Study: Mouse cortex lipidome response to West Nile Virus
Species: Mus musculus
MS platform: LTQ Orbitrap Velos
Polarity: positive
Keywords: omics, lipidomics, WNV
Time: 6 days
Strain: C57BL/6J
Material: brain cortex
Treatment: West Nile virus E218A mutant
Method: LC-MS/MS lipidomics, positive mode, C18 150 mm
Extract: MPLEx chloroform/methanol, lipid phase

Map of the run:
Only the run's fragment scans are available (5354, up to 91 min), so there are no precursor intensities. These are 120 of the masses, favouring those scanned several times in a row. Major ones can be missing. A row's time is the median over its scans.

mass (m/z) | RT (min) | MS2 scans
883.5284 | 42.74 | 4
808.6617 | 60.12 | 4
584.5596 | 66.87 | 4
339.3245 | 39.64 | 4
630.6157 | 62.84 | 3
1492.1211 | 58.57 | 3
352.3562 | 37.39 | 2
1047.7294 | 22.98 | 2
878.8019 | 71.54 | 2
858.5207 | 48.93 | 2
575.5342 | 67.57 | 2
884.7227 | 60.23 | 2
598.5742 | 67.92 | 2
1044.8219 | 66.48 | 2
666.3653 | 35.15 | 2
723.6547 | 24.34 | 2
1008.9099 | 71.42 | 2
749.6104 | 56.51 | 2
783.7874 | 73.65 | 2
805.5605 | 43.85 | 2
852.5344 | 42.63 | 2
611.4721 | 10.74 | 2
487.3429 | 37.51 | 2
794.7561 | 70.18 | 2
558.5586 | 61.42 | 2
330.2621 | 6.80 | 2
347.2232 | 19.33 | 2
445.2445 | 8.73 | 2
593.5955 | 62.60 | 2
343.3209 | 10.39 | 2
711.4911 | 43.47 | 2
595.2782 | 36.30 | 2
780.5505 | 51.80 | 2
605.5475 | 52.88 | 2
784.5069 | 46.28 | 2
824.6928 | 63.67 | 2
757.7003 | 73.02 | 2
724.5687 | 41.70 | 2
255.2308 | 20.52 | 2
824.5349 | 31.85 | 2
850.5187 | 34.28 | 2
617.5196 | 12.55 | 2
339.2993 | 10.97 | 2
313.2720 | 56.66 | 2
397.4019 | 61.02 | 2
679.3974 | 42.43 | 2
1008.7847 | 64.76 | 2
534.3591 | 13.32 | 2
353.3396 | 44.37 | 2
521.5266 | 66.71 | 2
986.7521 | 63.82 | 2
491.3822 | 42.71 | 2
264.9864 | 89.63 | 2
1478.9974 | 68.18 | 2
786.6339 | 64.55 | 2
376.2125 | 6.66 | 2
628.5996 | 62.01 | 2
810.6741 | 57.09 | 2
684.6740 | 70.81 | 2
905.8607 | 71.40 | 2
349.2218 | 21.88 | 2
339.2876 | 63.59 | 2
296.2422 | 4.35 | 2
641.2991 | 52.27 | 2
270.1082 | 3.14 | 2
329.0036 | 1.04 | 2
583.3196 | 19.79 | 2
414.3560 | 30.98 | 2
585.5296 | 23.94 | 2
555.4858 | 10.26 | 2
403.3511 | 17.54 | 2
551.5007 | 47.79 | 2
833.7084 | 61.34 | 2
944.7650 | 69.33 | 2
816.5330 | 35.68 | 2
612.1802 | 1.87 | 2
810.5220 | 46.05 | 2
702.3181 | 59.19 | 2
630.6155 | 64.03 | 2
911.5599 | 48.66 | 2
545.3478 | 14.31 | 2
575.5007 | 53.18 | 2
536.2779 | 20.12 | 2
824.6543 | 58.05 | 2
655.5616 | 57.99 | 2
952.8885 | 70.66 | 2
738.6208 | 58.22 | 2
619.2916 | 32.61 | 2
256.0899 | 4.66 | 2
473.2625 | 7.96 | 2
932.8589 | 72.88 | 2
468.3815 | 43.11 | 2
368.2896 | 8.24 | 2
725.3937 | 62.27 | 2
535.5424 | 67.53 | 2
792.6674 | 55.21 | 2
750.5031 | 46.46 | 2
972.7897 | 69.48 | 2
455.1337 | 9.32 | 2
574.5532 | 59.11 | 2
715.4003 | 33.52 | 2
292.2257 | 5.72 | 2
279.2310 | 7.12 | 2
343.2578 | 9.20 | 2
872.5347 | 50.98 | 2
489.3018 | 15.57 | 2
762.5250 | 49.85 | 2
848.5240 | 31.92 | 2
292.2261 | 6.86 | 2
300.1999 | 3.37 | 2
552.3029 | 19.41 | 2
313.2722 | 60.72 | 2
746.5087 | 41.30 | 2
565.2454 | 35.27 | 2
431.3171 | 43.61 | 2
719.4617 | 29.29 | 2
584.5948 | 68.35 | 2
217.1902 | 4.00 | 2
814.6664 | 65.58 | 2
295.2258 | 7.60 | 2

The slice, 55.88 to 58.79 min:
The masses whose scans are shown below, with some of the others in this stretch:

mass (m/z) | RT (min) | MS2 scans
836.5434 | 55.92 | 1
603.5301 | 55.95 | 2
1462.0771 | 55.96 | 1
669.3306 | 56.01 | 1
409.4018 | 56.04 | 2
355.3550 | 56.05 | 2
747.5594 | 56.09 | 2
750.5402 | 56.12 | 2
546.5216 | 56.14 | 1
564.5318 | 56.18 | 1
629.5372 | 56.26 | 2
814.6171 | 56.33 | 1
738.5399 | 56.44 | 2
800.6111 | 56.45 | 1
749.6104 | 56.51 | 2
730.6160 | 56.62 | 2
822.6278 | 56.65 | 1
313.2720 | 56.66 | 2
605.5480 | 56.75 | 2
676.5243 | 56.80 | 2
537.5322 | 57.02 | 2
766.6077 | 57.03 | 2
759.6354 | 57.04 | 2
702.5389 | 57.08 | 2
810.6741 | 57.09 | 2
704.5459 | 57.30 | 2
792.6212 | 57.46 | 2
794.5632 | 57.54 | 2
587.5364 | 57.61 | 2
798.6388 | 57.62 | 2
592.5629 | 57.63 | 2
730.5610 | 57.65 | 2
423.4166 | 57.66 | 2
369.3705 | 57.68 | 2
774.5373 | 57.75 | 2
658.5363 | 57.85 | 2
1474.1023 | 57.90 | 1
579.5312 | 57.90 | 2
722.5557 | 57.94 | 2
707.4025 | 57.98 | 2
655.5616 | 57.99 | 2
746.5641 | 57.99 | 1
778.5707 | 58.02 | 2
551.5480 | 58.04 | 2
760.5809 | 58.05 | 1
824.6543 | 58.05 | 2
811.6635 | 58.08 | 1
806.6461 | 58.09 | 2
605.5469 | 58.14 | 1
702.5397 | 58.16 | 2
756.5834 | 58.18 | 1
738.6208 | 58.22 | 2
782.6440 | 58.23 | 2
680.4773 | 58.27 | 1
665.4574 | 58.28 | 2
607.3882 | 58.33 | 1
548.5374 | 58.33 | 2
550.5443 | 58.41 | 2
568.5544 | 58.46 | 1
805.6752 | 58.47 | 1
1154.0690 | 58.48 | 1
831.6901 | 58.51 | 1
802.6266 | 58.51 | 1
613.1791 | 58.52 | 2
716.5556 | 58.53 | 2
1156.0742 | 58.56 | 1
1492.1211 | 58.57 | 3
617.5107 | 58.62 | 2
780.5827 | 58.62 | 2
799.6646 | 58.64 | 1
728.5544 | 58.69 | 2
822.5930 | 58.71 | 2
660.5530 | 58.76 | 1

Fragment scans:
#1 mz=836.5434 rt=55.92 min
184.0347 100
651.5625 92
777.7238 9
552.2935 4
Best ion formula, uncertain: C46H79NO10P+. A better scan would help confirm this.

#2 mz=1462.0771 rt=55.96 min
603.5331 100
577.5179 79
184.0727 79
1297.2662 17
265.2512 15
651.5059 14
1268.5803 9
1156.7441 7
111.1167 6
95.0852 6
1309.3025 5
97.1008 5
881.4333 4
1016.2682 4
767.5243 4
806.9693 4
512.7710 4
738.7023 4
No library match. No confident formula. By mass alone: 111.1167 C8H15+, 95.0852 C7H11+.

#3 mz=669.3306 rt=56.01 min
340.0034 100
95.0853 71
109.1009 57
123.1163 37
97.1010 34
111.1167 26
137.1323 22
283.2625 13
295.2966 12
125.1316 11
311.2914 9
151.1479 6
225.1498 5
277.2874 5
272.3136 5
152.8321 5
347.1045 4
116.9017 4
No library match. No confident formula. By mass alone: 151.1479 C11H19+, 137.1323 C10H17+, 125.1316 C9H17+, 123.1163 C9H15+, 111.1167 C8H15+, 109.1009 C8H13+, 97.1010 C7H13+, 95.0853 C7H11+.

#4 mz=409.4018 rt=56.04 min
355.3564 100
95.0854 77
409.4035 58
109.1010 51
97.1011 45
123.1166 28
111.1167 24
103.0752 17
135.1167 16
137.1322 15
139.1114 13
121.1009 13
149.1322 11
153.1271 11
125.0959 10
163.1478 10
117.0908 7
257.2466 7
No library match. Tentative formulas, best first: C27H53O2+, score 0.90. Top candidate: [M+H]+ of C27H52O2. If C27H53O2+: peaks explained: 355.3564 C23H47O2+, 257.2466 C16H33O2+, 163.1478 C12H19+, 153.1271 C10H17O+, 149.1322 C11H17+, 139.1114 C9H15O+, 137.1322 C10H17+, 135.1167 C10H15+, 125.0959 C8H13O+, 123.1166 C9H15+, 121.1009 C9H13+, 117.0908 C6H13O2+, 111.1167 C8H15+, 109.1010 C8H13+, 103.0752 C5H11O2+, 97.1011 C7H13+, 95.0854 C7H11+.

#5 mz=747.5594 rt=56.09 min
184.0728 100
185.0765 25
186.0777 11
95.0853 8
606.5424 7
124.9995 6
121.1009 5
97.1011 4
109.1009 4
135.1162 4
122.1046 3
Best ion formula, uncertain: C40H80N2O8P+. A better scan would help confirm this. (p = 0.75).
Annotated peaks:
95.0853 C7H11+
97.1011 C7H13+
109.1009 C8H13+
121.1009 C9H13+
124.9995 C2H6O4P+
184.0728 C5H15NO4P+
606.5424 C38H72NO4+

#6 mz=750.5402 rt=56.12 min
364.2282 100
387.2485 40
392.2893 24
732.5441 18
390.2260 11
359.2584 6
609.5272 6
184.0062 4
Best ion formula, uncertain: C43H77NO7P+. A better scan would help confirm this.

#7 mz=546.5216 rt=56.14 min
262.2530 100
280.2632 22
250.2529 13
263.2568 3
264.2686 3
Tentatively the lipid Cer 36:2;O2 (C36H69NO3, [M+H-H2O]+). (p = 0.63).
Annotated peaks:
250.2529 C17H32N+
262.2530 C18H32N+
280.2632 C18H34NO+

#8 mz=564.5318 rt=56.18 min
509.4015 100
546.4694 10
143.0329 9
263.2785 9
Best ion formula, uncertain: C36H70NO3+. A better scan would help confirm this. Much of the strong signal is not assigned to this ion.

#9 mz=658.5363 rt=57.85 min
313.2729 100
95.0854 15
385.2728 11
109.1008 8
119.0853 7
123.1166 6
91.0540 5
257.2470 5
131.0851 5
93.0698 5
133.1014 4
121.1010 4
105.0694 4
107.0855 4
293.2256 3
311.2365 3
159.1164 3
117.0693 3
Likely formula C41H68O5 ([M+NH4]+, ion C41H72NO5+). (p = 0.94).
Annotated peaks:
91.0540 C7H7+
93.0698 C7H9+
95.0854 C7H11+
109.1008 C8H13+
119.0853 C9H11+
121.1010 C9H13+
123.1166 C9H15+
131.0851 C10H11+
133.1014 C10H13+
257.2470 C16H33O2+
313.2729 C19H37O3+
385.2728 C25H37O3+

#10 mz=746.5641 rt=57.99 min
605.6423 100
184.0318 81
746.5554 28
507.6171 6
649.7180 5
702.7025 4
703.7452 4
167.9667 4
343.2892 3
Best ion formula, uncertain: C41H81NO8P+. A better scan would help confirm this.

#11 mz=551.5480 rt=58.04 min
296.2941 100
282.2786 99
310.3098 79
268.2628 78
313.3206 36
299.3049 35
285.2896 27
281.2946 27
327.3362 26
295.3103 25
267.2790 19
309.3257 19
Tentatively N-[2-(hexadecanoylamino)ethyl]heptadecanamide, CCCCCCCCCCCCCCCCC(=O)NCCNC(=O)CCCCCCCCCCCCCCC or a related isomer (C35H70N2O2, [M+H]+). (p = 0.57).
Annotated peaks:
267.2790 C17H35N2+
268.2628 C17H34NO+
281.2946 C18H37N2+
282.2786 C18H36NO+
285.2896 C17H37N2O+
295.3103 C19H39N2+
296.2941 C19H38NO+
299.3049 C18H39N2O+
309.3257 C20H41N2+
310.3098 C20H40NO+
313.3206 C19H41N2O+
327.3362 C20H43N2O+

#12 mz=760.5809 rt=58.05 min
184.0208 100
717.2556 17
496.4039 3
Composition C42H83NO8P+; not identified further.

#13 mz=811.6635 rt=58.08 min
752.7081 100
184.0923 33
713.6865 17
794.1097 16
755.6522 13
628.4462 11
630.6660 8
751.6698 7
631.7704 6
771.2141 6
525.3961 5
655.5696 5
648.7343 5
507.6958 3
Best ion formula, uncertain: C45H93N2NaO6P+. A better scan would help confirm this. Much of the strong signal is not assigned to this ion.

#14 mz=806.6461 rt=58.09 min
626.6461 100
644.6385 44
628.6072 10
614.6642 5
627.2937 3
Best ion formula, uncertain: C48H88NO8+.

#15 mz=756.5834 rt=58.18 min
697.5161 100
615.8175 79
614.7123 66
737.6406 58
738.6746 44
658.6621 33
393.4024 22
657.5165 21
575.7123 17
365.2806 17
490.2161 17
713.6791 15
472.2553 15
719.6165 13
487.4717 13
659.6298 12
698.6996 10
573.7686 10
Best ion formula, uncertain: C43H83NO7P+. A better scan would help confirm this. Much of the strong signal is not assigned to this ion.

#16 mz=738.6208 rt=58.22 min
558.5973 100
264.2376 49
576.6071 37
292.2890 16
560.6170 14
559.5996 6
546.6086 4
Tentatively the lipid HexCer 38:1;O2 (C44H85NO8, [M+H-H2O]+). (p = 0.59).
Annotated peaks:
558.5973 C39H76N+
576.6071 C39H78NO+

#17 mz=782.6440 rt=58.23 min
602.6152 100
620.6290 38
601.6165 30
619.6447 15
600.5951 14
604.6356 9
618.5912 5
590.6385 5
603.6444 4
Best ion formula, uncertain: C46H88NO8+. A better scan would help confirm this.

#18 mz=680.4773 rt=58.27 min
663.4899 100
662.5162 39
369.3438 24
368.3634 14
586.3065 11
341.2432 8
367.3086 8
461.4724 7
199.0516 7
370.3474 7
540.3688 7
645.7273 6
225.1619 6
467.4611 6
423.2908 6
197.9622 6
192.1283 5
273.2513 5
Best ion formula, uncertain: C42H67NO4P+. Another ion of the same compound would help confirm this. Much of the strong signal is not assigned to this ion.

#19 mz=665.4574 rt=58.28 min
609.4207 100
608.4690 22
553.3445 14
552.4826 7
Tentatively Tris(2,4-di-tert-butylphenyl)phosphate, CC(C)(C)c1ccc(OP(=O)(Oc2ccc(C(C)(C)C)cc2C(C)(C)C)Oc2ccc(C(C)(C)C)cc2C(C)(C)C)c(C(C)(C)C)c1 (C42H63O4P, [M+H]+). The selected precursor is its M+2 isotope peak. (p = 0.67)

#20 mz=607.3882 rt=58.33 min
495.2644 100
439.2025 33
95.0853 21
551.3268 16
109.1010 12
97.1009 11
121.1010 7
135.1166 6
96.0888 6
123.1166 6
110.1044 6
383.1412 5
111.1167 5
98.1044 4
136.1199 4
Likely formula C38H55O4P ([M+H]+, ion C38H56O4P+). (p = 0.80).
Annotated peaks:
95.0853 C7H11+
97.1009 C7H13+
109.1010 C8H13+
111.1167 C8H15+
121.1010 C9H13+
123.1166 C9H15+
135.1166 C10H15+
383.1412 C22H24O4P+
439.2025 C26H32O4P+
495.2644 C30H40O4P+
551.3268 C34H48O4P+ (loss of C4H8)
Possible structures for C38H55O4P [M+H]+ (probability):
CC(C)(C)c1ccc(OP(=O)(Oc2ccc(C(C)(C)C)cc2C(C)(C)C)Oc2ccc(C(C)(C)C)cc2C(C)(C)C)cc1 (in silico), p=0.15
(2-tert-butylphenyl) bis(2,4-ditert-butylphenyl) phosphate, CC(C)(C)c1ccc(OP(=O)(Oc2ccccc2C(C)(C)C)Oc2ccc(C(C)(C)C)cc2C(C)(C)C)c(C(C)(C)C)c1, p=0.06
other, p=0.79

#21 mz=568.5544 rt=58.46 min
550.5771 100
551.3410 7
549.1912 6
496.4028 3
Best ion formula, uncertain: C36H72NO3+. The selected precursor is its M+2 isotope peak.

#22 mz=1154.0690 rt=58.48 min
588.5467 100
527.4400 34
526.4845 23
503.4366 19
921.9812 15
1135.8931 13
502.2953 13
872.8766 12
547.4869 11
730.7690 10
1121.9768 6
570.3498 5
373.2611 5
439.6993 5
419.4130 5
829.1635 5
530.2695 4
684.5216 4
Best ion formula, uncertain: C72H142N2NaO6+. Another ion of the same compound would help confirm this. Much of the strong signal is not assigned to this ion.

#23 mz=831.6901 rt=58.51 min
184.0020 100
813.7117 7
Best ion formula, uncertain: C47H96N2O7P+. A better scan would help confirm this.

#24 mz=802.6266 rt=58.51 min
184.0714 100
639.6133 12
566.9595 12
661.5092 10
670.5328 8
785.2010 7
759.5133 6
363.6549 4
Best ion formula, uncertain: C45H89NO8P+.

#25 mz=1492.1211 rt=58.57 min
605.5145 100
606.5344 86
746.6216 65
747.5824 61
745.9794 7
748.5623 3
Best ion formula, uncertain: C82H161N2O16P2+. Another ion of the same compound would help confirm this. Much of the strong signal is not assigned to this ion.

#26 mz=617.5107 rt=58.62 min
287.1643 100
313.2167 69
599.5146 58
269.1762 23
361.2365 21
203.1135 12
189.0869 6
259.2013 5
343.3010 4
Best ion formula, uncertain: C39H69O5+. (p = 0.75).
Annotated peaks:
287.1643 C18H23O3+
313.2167 C21H29O2+
361.2365 C22H33O4+

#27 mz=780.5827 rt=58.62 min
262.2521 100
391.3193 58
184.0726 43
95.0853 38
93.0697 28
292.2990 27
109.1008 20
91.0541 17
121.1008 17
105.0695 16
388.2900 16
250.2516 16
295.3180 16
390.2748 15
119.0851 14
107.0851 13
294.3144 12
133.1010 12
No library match. No confident formula. By mass alone: 133.1010 C10H13+, 121.1008 C9H13+, 119.0851 C9H11+, 109.1008 C8H13+, 107.0851 C8H11+, 105.0695 C8H9+, 95.0853 C7H11+, 93.0697 C7H9+, 91.0541 C7H7+. Commonly read as 91.0541 (benzyl or tropylium), though other structures fit.

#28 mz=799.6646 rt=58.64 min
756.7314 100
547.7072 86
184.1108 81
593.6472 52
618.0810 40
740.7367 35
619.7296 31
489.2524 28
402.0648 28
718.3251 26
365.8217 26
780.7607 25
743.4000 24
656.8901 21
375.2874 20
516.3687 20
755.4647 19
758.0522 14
Best ion formula, uncertain: C46H92N2O6P+. A better scan would help confirm this.

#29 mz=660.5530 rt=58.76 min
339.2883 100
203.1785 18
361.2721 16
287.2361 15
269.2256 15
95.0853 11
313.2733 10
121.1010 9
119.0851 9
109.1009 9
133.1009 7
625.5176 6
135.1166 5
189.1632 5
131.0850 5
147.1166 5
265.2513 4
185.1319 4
DG 18:1_20:4, C41H70O5, [M+NH4]+; diacylglycerol by its class-specific fragments.
Annotated peaks:
95.0853 C7H11+
109.1009 C8H13+
119.0851 C9H11+
121.1010 C9H13+
131.0850 C10H11+
133.1009 C10H13+
135.1166 C10H15+
147.1166 C11H15+
185.1319 C14H17+
189.1632 C14H21+
203.1785 C15H23+
265.2513 C18H33O+
269.2256 C20H29+
287.2361 C20H31O+
313.2733 C19H37O3+
339.2883 C21H39O3+
361.2721 C23H37O3+
625.5176 C41H69O4+ (loss of H2O + NH3)

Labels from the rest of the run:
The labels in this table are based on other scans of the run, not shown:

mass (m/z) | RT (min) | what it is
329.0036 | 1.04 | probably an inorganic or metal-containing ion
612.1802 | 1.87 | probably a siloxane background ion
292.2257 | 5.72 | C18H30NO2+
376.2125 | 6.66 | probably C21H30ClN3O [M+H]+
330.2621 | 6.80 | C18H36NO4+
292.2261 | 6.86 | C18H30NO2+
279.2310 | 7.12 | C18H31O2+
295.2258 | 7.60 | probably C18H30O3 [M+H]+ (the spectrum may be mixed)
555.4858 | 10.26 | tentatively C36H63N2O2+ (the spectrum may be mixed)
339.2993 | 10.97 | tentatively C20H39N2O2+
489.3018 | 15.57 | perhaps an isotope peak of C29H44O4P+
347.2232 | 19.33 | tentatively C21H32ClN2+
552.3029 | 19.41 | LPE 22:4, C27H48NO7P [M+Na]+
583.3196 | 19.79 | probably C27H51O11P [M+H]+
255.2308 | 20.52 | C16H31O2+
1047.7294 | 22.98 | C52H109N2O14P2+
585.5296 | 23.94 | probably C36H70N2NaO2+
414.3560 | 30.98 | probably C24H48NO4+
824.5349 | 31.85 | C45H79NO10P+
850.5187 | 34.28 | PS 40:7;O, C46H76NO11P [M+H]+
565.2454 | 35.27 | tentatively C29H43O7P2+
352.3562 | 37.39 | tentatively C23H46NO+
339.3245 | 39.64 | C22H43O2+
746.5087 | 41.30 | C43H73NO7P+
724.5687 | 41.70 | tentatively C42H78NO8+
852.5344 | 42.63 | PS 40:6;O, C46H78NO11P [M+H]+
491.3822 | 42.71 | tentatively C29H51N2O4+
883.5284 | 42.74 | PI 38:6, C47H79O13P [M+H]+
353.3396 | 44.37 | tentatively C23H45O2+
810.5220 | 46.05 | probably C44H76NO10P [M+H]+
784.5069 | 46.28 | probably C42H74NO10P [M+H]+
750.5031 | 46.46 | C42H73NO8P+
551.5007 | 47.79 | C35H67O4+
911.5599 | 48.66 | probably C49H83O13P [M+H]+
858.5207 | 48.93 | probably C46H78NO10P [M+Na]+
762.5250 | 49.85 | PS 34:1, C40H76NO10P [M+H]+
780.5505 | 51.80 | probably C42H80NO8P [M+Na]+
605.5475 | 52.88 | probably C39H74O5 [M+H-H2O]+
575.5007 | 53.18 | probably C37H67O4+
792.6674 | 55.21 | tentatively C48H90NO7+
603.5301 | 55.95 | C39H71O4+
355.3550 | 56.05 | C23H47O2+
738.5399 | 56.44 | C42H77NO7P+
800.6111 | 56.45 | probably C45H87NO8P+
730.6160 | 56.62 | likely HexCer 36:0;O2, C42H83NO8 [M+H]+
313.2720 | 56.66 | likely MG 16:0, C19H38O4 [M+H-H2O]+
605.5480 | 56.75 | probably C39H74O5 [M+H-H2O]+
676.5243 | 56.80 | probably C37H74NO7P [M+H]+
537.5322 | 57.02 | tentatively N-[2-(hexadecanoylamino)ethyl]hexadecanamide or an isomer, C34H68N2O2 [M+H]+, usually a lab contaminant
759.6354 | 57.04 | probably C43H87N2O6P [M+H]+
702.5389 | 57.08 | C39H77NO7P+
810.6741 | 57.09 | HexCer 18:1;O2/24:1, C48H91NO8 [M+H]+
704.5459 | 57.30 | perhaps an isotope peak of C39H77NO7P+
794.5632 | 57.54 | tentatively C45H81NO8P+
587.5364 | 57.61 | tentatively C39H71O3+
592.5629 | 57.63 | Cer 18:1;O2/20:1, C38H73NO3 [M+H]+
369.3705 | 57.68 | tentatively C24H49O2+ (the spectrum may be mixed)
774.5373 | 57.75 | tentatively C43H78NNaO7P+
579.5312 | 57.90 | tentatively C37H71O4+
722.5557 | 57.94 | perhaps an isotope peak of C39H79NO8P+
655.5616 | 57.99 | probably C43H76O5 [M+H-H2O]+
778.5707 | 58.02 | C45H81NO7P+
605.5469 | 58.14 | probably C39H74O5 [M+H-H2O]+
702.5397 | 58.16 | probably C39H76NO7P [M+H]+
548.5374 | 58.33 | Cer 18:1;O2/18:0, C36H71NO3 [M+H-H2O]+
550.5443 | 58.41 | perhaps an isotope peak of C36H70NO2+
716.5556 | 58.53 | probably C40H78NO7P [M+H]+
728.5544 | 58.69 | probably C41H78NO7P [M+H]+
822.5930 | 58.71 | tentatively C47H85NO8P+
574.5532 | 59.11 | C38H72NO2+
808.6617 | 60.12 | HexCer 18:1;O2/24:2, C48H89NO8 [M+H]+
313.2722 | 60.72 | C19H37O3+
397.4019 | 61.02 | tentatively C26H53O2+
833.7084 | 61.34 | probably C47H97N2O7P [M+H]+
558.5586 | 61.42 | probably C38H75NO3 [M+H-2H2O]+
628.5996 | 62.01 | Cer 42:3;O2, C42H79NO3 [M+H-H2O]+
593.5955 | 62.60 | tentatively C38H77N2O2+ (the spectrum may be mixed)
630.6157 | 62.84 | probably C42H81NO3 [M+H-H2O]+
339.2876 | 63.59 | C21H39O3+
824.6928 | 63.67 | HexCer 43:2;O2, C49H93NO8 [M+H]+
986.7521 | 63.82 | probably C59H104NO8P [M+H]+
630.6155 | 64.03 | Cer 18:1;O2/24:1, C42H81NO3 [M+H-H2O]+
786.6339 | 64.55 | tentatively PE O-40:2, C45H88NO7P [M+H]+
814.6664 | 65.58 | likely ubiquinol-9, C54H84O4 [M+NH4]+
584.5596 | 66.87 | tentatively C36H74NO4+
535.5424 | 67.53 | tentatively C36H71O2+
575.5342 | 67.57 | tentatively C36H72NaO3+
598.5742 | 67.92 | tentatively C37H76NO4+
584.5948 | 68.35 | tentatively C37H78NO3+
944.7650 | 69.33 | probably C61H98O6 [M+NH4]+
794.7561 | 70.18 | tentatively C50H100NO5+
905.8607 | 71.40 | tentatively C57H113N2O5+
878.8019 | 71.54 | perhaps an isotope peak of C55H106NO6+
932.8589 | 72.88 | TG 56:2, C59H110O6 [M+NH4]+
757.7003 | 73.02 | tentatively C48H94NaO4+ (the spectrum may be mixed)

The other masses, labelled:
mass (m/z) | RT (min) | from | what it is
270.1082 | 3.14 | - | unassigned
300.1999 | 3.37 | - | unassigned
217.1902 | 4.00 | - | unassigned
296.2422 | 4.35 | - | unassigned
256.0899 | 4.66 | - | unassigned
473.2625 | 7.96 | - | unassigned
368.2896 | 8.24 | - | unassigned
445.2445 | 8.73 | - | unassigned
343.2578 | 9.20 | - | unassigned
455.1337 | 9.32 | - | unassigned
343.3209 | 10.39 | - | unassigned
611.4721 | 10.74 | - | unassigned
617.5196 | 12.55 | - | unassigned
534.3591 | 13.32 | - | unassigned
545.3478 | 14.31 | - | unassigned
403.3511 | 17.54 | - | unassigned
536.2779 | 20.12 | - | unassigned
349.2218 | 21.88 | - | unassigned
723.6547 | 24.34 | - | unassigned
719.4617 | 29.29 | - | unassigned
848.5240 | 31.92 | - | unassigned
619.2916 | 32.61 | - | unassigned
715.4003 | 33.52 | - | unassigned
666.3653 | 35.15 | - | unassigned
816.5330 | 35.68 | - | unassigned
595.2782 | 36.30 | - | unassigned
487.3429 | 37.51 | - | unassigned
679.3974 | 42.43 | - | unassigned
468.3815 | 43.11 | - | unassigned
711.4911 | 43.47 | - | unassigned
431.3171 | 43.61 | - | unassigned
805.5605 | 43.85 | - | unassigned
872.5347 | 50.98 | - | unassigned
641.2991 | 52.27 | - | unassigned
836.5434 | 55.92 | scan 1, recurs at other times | tentatively C46H79NO10P+ (perhaps background, or a peak's tail)
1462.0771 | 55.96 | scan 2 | unassigned
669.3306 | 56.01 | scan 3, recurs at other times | unassigned (perhaps background, or a peak's tail)
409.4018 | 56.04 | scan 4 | unassigned
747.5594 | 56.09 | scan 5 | tentatively C40H80N2O8P+
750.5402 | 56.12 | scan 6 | tentatively C43H77NO7P+
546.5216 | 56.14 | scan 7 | tentatively Cer 36:2;O2, C36H69NO3 [M+H-H2O]+
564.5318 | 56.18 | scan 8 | tentatively C36H70NO3+ (the spectrum may be mixed)
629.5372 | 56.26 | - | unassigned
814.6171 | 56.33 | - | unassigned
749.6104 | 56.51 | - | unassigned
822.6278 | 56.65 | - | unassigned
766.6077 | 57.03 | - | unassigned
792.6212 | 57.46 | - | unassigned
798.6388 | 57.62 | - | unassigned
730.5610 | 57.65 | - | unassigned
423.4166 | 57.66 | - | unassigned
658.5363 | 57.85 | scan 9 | probably C41H68O5 [M+NH4]+
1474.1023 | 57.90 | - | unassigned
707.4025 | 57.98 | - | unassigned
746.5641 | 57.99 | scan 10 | tentatively C41H81NO8P+
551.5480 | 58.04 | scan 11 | tentatively N-[2-(hexadecanoylamino)ethyl]heptadecanamide or an isomer, C35H70N2O2 [M+H]+, usually a lab contaminant
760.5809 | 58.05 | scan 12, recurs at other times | probably C42H83NO8P+ (perhaps background, or a peak's tail)
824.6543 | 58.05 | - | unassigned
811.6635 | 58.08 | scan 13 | tentatively C45H93N2NaO6P+ (the spectrum may be mixed)
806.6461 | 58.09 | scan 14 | tentatively C48H88NO8+
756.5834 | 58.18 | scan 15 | tentatively C43H83NO7P+ (the spectrum may be mixed)
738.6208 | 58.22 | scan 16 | tentatively HexCer 38:1;O2, C44H85NO8 [M+H-H2O]+
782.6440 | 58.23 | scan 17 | tentatively C46H88NO8+
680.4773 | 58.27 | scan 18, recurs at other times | tentatively C42H67NO4P+ (the spectrum may be mixed) (perhaps background, or a peak's tail)
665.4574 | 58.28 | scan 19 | perhaps an isotope peak of C42H64O4P+
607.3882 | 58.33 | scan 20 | probably C38H55O4P [M+H]+
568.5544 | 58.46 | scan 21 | perhaps an isotope peak of C36H72NO3+
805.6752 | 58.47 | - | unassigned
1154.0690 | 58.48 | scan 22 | tentatively C72H142N2NaO6+ (the spectrum may be mixed)
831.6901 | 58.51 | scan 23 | tentatively C47H96N2O7P+
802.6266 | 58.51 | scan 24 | tentatively C45H89NO8P+
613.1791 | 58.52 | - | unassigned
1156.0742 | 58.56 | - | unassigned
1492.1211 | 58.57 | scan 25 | tentatively C82H161N2O16P2+ (the spectrum may be mixed)
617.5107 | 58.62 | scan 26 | tentatively C39H69O5+
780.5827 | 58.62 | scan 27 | unassigned
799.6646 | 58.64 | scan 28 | tentatively C46H92N2O6P+
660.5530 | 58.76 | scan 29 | DG 18:1_20:4, C41H70O5 [M+NH4]+
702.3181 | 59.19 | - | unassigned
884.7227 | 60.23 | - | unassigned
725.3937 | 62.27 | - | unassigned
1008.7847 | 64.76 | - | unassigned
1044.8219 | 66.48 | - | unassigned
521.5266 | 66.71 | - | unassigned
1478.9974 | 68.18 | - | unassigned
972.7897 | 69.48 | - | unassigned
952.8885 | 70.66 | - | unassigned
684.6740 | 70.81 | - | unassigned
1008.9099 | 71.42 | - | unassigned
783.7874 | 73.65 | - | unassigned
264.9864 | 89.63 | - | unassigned